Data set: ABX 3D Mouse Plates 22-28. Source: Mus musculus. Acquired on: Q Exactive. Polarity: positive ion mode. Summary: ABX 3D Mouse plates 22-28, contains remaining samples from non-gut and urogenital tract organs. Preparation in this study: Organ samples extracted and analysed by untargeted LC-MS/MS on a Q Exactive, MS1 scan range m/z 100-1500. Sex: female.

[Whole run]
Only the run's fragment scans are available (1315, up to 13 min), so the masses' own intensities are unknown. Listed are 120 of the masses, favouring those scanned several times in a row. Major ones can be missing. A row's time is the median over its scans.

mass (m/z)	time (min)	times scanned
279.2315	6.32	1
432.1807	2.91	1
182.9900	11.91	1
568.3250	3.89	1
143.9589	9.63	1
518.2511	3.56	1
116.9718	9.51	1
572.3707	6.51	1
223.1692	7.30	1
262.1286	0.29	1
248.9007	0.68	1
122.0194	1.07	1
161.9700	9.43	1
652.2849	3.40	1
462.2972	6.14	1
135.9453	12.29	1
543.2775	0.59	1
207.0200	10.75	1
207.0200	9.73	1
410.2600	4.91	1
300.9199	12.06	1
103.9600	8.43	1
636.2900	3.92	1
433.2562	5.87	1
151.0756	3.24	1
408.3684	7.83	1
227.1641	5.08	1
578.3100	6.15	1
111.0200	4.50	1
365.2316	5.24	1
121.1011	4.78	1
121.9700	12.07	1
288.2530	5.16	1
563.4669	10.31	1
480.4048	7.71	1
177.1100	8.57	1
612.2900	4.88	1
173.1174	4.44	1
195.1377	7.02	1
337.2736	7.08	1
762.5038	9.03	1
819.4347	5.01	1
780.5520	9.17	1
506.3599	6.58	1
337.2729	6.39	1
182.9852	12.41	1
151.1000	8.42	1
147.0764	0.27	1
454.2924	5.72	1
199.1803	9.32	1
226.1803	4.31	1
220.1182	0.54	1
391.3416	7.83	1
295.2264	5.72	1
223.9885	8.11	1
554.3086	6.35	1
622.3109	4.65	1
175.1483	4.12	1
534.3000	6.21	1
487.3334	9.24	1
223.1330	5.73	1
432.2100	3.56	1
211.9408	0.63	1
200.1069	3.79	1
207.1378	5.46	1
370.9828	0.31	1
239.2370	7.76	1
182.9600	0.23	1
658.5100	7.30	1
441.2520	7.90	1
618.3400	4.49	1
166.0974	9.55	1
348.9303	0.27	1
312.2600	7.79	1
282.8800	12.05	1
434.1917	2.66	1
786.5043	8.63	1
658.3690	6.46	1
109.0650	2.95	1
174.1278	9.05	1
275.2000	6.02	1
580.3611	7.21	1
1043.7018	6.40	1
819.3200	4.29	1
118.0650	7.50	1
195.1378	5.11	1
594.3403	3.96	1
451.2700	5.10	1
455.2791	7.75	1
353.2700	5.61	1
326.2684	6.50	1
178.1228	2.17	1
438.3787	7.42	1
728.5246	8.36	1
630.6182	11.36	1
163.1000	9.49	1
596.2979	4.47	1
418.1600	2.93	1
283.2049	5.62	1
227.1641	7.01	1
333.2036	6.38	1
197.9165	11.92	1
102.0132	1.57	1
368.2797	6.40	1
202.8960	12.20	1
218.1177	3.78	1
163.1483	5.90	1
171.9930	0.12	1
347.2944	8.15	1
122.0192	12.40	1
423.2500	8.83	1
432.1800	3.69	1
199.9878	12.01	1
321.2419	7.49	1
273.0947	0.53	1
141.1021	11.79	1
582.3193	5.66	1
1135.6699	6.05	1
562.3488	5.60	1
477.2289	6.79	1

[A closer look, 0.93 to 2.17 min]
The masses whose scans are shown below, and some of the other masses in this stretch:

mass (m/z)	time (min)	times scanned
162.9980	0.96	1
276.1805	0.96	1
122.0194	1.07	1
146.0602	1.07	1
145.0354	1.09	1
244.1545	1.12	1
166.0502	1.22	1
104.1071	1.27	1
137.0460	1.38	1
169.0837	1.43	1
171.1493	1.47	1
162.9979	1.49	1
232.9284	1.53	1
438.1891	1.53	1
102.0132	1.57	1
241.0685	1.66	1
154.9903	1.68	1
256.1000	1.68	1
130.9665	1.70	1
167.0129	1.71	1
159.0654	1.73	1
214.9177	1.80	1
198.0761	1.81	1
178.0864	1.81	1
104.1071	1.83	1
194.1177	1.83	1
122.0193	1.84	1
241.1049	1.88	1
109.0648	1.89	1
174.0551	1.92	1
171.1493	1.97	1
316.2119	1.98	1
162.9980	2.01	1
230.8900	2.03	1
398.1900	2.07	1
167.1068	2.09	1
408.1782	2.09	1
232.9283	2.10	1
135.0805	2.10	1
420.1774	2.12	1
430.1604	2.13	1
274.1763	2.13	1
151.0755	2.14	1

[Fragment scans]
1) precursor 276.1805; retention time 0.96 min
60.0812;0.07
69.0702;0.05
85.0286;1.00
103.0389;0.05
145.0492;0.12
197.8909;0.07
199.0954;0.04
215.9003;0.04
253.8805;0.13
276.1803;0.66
Level 3: CAR 6:0;O | C13H25NO5 | [M+H]+.

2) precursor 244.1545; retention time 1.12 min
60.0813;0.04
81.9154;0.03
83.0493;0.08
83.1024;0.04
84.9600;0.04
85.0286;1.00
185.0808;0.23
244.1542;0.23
[M+H]+ of CAR 5:1, C12H21NO4 (rule-based lipid annotation).

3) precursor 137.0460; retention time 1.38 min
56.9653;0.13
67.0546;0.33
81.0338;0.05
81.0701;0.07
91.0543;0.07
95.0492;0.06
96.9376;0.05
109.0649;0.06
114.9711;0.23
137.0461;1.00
Ion formula probably C5H5N4O+.

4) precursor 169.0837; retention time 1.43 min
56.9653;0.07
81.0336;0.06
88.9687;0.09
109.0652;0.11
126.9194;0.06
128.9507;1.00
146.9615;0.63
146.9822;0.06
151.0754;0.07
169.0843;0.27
Reads as inorganic or metal-containing ion.

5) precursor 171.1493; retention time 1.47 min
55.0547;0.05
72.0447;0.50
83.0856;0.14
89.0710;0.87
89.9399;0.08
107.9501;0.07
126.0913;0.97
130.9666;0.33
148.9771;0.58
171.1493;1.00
Tentatively 3-Cyclohexyl-1,1-dimethylurea, CN(C)C(=O)NC1CCCCC1 (C9H18N2O, [M+H]+).
Structure candidates for C9H18N2O [M+H]+, most likely first: 3-Cyclohexyl-1,1-dimethylurea, CN(C)C(=O)NC1CCCCC1: 57%; something else: 43%

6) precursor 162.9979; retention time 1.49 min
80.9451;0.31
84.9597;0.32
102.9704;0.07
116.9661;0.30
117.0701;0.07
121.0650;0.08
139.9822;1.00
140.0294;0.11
Reads as inorganic or metal-containing ion.

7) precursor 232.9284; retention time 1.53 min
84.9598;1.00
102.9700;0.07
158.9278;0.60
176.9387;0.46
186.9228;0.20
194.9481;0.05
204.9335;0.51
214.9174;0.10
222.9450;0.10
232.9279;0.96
Reads as inorganic or metal-containing ion.

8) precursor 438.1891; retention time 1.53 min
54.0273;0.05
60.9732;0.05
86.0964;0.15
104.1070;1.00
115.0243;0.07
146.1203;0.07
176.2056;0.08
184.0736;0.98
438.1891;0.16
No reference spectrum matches. Ranked ion formulas (unconfirmed): C23H29NNaO6+, score 0.17. By mass alone: 104.1070 C5H14NO+, 86.0964 C5H12N+.

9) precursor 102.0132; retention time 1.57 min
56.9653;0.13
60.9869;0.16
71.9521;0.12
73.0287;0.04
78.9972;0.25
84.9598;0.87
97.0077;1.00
Reads as inorganic or metal-containing ion.

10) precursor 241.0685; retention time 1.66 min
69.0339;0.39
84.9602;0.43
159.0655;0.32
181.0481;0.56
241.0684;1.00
Tentatively triacetin, CC(=O)OCC(COC(C)=O)OC(C)=O (C9H14O6, [M+Na]+).
Structure candidates for C9H14O6 [M+Na]+, most likely first: triacetin, CC(=O)OCC(COC(C)=O)OC(C)=O: 58%; 1,1-diacetyloxypropan-2-yl acetate, CC(=O)OC(C)C(OC(C)=O)OC(C)=O: 8%; something else: 34%

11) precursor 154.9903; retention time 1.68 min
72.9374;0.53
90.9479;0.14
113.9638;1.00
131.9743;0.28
Reads as inorganic or metal-containing ion.

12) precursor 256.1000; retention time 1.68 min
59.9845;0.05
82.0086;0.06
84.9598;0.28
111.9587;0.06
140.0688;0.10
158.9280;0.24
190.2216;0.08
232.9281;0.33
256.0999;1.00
Ion formula probably C12H18NO3S+. This ion alone may not settle the call.

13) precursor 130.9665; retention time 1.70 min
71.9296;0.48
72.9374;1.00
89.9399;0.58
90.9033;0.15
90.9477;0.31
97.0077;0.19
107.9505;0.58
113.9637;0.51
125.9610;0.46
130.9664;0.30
Reads as inorganic or metal-containing ion.

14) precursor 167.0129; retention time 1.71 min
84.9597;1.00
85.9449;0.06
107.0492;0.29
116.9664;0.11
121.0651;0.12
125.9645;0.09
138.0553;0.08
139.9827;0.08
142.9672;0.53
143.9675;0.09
Reads as inorganic or metal-containing ion.

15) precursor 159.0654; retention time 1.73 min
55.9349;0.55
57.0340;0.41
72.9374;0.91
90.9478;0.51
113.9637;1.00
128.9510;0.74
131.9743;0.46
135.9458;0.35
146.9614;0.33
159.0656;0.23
Ion formula probably C7H11O4+. A better scan would help confirm this. Much of the strong signal is not assigned to this ion.

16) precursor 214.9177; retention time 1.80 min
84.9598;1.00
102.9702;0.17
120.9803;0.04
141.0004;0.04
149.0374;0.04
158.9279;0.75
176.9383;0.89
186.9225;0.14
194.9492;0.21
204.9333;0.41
Reads as inorganic or metal-containing ion.

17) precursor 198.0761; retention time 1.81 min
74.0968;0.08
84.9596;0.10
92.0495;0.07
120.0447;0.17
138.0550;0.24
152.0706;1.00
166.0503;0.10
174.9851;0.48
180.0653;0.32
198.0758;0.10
Ion C9H12NO4+, likely [M+H]+ of C9H11NO4; structure open.

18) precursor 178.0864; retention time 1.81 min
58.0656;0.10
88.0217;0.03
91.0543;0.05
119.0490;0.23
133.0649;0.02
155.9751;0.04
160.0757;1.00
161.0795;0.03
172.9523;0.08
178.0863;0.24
[M+H]+ of C10H11NO2, probably 5-Hydroxytryptophol, OCCc1c[nH]c2ccc(O)cc12.
Structure candidates for C10H11NO2 [M+H]+, most likely first: 5-Hydroxytryptophol, OCCc1c[nH]c2ccc(O)cc12: 74%; something else: 26%

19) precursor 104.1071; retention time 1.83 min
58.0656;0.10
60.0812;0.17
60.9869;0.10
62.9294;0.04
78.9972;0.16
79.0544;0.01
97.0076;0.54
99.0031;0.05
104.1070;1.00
Composition C5H14NO+; not identified further.

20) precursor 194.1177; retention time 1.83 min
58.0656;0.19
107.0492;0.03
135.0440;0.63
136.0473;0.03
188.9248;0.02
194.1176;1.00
Tentatively (4-carboxyphenyl)methyl-trimethylazanium, C[N+](C)(C)Cc1ccc(C(=O)O)cc1 (C11H16NO2, [M]+).
Structure candidates for C11H16NO2 [M]+, most likely first: (4-carboxyphenyl)methyl-trimethylazanium, C[N+](C)(C)Cc1ccc(C(=O)O)cc1: 58%; (3-carboxyphenyl)methyl-trimethylazanium, C[N+](C)(C)Cc1cccc(C(=O)O)c1: 6%; something else: 36%

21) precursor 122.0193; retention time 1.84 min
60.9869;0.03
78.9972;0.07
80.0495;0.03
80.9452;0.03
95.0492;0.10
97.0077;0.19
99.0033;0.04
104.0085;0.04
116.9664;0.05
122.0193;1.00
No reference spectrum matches. No formula scored well. Precursor loses H2O to 104.0085.

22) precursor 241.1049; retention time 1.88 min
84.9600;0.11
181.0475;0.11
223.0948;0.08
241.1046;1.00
Ion formula probably C10H18NaO5+. A better scan would help confirm this.

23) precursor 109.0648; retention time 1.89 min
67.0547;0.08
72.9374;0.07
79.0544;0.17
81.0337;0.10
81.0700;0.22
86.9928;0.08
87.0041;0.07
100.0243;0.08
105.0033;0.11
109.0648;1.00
Ion C7H9O+, likely [M+H]+ of C7H8O; structure open.

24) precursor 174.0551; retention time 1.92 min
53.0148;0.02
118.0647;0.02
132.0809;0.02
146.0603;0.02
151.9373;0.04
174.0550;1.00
Ion formula probably C10H8NO2+.

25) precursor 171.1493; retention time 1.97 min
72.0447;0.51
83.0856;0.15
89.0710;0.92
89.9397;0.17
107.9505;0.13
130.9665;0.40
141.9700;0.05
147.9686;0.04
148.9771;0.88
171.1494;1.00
Tentatively 3-Cyclohexyl-1,1-dimethylurea, CN(C)C(=O)NC1CCCCC1 (C9H18N2O, [M+H]+).

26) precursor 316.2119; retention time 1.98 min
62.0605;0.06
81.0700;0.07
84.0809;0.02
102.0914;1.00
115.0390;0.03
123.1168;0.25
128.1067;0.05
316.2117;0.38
Ion C16H30NO5+, likely [M+H]+ of C16H29NO5; structure open.
Structure candidates for C16H29NO5 [M+H]+, most likely first: COC(=O)CCC(=O)OCCN1C(C)(C)CC(O)CC1(C)C: 11%; CC1(C)CC(OC(=O)CCCC(=O)O)CC(C)(C)N1CCO (in silico): 3%; COC(=O)CCC(=O)OC1CC(C)(C)N(CCO)C(C)(C)C1 (in silico): 3%; something else: 83%

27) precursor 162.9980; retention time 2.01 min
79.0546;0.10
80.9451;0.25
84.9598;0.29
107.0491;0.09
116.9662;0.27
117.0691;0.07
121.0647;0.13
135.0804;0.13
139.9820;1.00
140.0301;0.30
Reads as inorganic or metal-containing ion.

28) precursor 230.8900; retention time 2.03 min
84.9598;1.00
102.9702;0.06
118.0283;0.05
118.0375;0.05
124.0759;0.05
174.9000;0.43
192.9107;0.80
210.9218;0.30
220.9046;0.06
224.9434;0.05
Reads as inorganic or metal-containing ion.

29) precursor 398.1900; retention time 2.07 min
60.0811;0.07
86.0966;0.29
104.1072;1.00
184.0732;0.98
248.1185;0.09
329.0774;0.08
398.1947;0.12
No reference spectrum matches. No formula scored well. By mass alone: 104.1072 C5H14NO+, 86.0966 C5H12N+, 60.0811 C3H10N+.

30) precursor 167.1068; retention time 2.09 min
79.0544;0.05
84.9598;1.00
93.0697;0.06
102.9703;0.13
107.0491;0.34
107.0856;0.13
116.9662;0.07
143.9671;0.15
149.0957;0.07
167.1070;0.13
Composition C10H15O2+; not identified further. Much of the strong signal is not assigned to this ion.

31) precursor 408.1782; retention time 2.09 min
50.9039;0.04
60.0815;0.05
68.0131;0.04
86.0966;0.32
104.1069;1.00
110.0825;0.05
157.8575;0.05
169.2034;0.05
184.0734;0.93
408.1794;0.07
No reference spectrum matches. Ranked ion formulas (unconfirmed): C22H27NNaO5+, score 0.22. By mass alone: 104.1069 C5H14NO+, 86.0966 C5H12N+.

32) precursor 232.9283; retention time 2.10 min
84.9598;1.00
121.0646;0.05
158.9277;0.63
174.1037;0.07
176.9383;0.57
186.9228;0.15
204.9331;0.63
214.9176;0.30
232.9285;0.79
Reads as inorganic or metal-containing ion.

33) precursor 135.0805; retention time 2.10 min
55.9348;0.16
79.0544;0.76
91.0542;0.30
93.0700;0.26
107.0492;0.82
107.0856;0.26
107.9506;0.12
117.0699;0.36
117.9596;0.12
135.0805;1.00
Composition C9H11O+; not identified further.

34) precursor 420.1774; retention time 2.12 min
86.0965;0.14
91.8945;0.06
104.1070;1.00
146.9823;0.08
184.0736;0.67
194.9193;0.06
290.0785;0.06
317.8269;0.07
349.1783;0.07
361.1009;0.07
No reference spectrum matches. No formula scored well. By mass alone: 104.1070 C5H14NO+, 86.0965 C5H12N+.

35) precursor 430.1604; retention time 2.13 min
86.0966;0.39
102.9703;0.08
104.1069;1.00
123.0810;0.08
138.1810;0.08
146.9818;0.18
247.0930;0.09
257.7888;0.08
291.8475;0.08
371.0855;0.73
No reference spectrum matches. Ranked ion formulas (unconfirmed): C17H30NNaO8P+, score 0.13. By mass alone: 123.0810 C8H11O+, 104.1069 C5H14NO+, 86.0966 C5H12N+.

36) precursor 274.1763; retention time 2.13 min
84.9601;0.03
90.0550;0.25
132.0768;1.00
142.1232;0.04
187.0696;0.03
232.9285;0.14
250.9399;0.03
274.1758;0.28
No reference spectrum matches. Ranked ion formulas (unconfirmed): C12H24N3O4+, score 0.48. By mass alone: 90.0550 C3H8NO2+.

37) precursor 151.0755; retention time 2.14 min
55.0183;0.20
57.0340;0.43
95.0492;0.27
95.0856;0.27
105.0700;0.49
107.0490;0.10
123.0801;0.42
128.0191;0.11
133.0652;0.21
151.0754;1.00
Composition C9H11O2+; not identified further.

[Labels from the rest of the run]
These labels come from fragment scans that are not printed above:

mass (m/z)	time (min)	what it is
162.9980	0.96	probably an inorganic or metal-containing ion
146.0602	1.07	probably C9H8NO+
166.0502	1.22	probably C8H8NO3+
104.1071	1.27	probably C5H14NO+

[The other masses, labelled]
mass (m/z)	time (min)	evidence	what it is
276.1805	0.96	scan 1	CAR 6:0;O, C13H25NO5 [M+H]+
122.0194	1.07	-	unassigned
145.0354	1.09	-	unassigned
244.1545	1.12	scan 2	CAR 5:1, C12H21NO4 [M+H]+
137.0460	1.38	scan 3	tentatively C5H5N4O+
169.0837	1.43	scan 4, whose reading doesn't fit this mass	unassigned
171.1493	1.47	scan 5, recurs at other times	tentatively 3-Cyclohexyl-1,1-dimethylurea, C9H18N2O [M+H]+ (perhaps background, or a peak's tail)
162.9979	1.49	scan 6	probably an inorganic or metal-containing ion
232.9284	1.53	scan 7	probably an inorganic or metal-containing ion
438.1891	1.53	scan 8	unassigned
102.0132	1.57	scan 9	probably an inorganic or metal-containing ion
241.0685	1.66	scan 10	tentatively triacetin, C9H14O6 [M+Na]+
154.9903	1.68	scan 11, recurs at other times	probably an inorganic or metal-containing ion (perhaps background, or a peak's tail)
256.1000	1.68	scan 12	tentatively C12H18NO3S+
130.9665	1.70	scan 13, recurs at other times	probably an inorganic or metal-containing ion (perhaps background, or a peak's tail)
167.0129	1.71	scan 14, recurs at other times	probably an inorganic or metal-containing ion (perhaps background, or a peak's tail)
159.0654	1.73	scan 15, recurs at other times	tentatively C7H11O4+ (the spectrum may be mixed) (perhaps background, or a peak's tail)
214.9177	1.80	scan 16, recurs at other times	probably an inorganic or metal-containing ion (perhaps background, or a peak's tail)
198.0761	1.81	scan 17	probably C9H11NO4 [M+H]+
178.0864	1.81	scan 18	likely 5-Hydroxytryptophol, C10H11NO2 [M+H]+
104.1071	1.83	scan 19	probably C5H14NO+
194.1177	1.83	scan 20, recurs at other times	tentatively (4-carboxyphenyl)methyl-trimethylazanium, C11H16NO2 [M]+, usually a lab contaminant (perhaps background, or a peak's tail)
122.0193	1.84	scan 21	unassigned
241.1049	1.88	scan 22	tentatively C10H18NaO5+
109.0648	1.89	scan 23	probably C7H8O [M+H]+
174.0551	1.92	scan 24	tentatively C10H8NO2+
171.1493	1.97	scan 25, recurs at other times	tentatively 3-Cyclohexyl-1,1-dimethylurea, C9H18N2O [M+H]+ (perhaps background, or a peak's tail)
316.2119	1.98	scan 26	probably C16H29NO5 [M+H]+
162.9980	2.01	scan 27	probably an inorganic or metal-containing ion
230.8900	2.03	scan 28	probably an inorganic or metal-containing ion
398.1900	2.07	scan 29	unassigned
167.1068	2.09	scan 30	probably C10H15O2+ (the spectrum may be mixed)
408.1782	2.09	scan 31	unassigned
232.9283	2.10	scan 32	probably an inorganic or metal-containing ion
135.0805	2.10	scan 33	C9H11O+
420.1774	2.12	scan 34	unassigned
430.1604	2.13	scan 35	unassigned
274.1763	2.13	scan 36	unassigned
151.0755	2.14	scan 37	C9H11O2+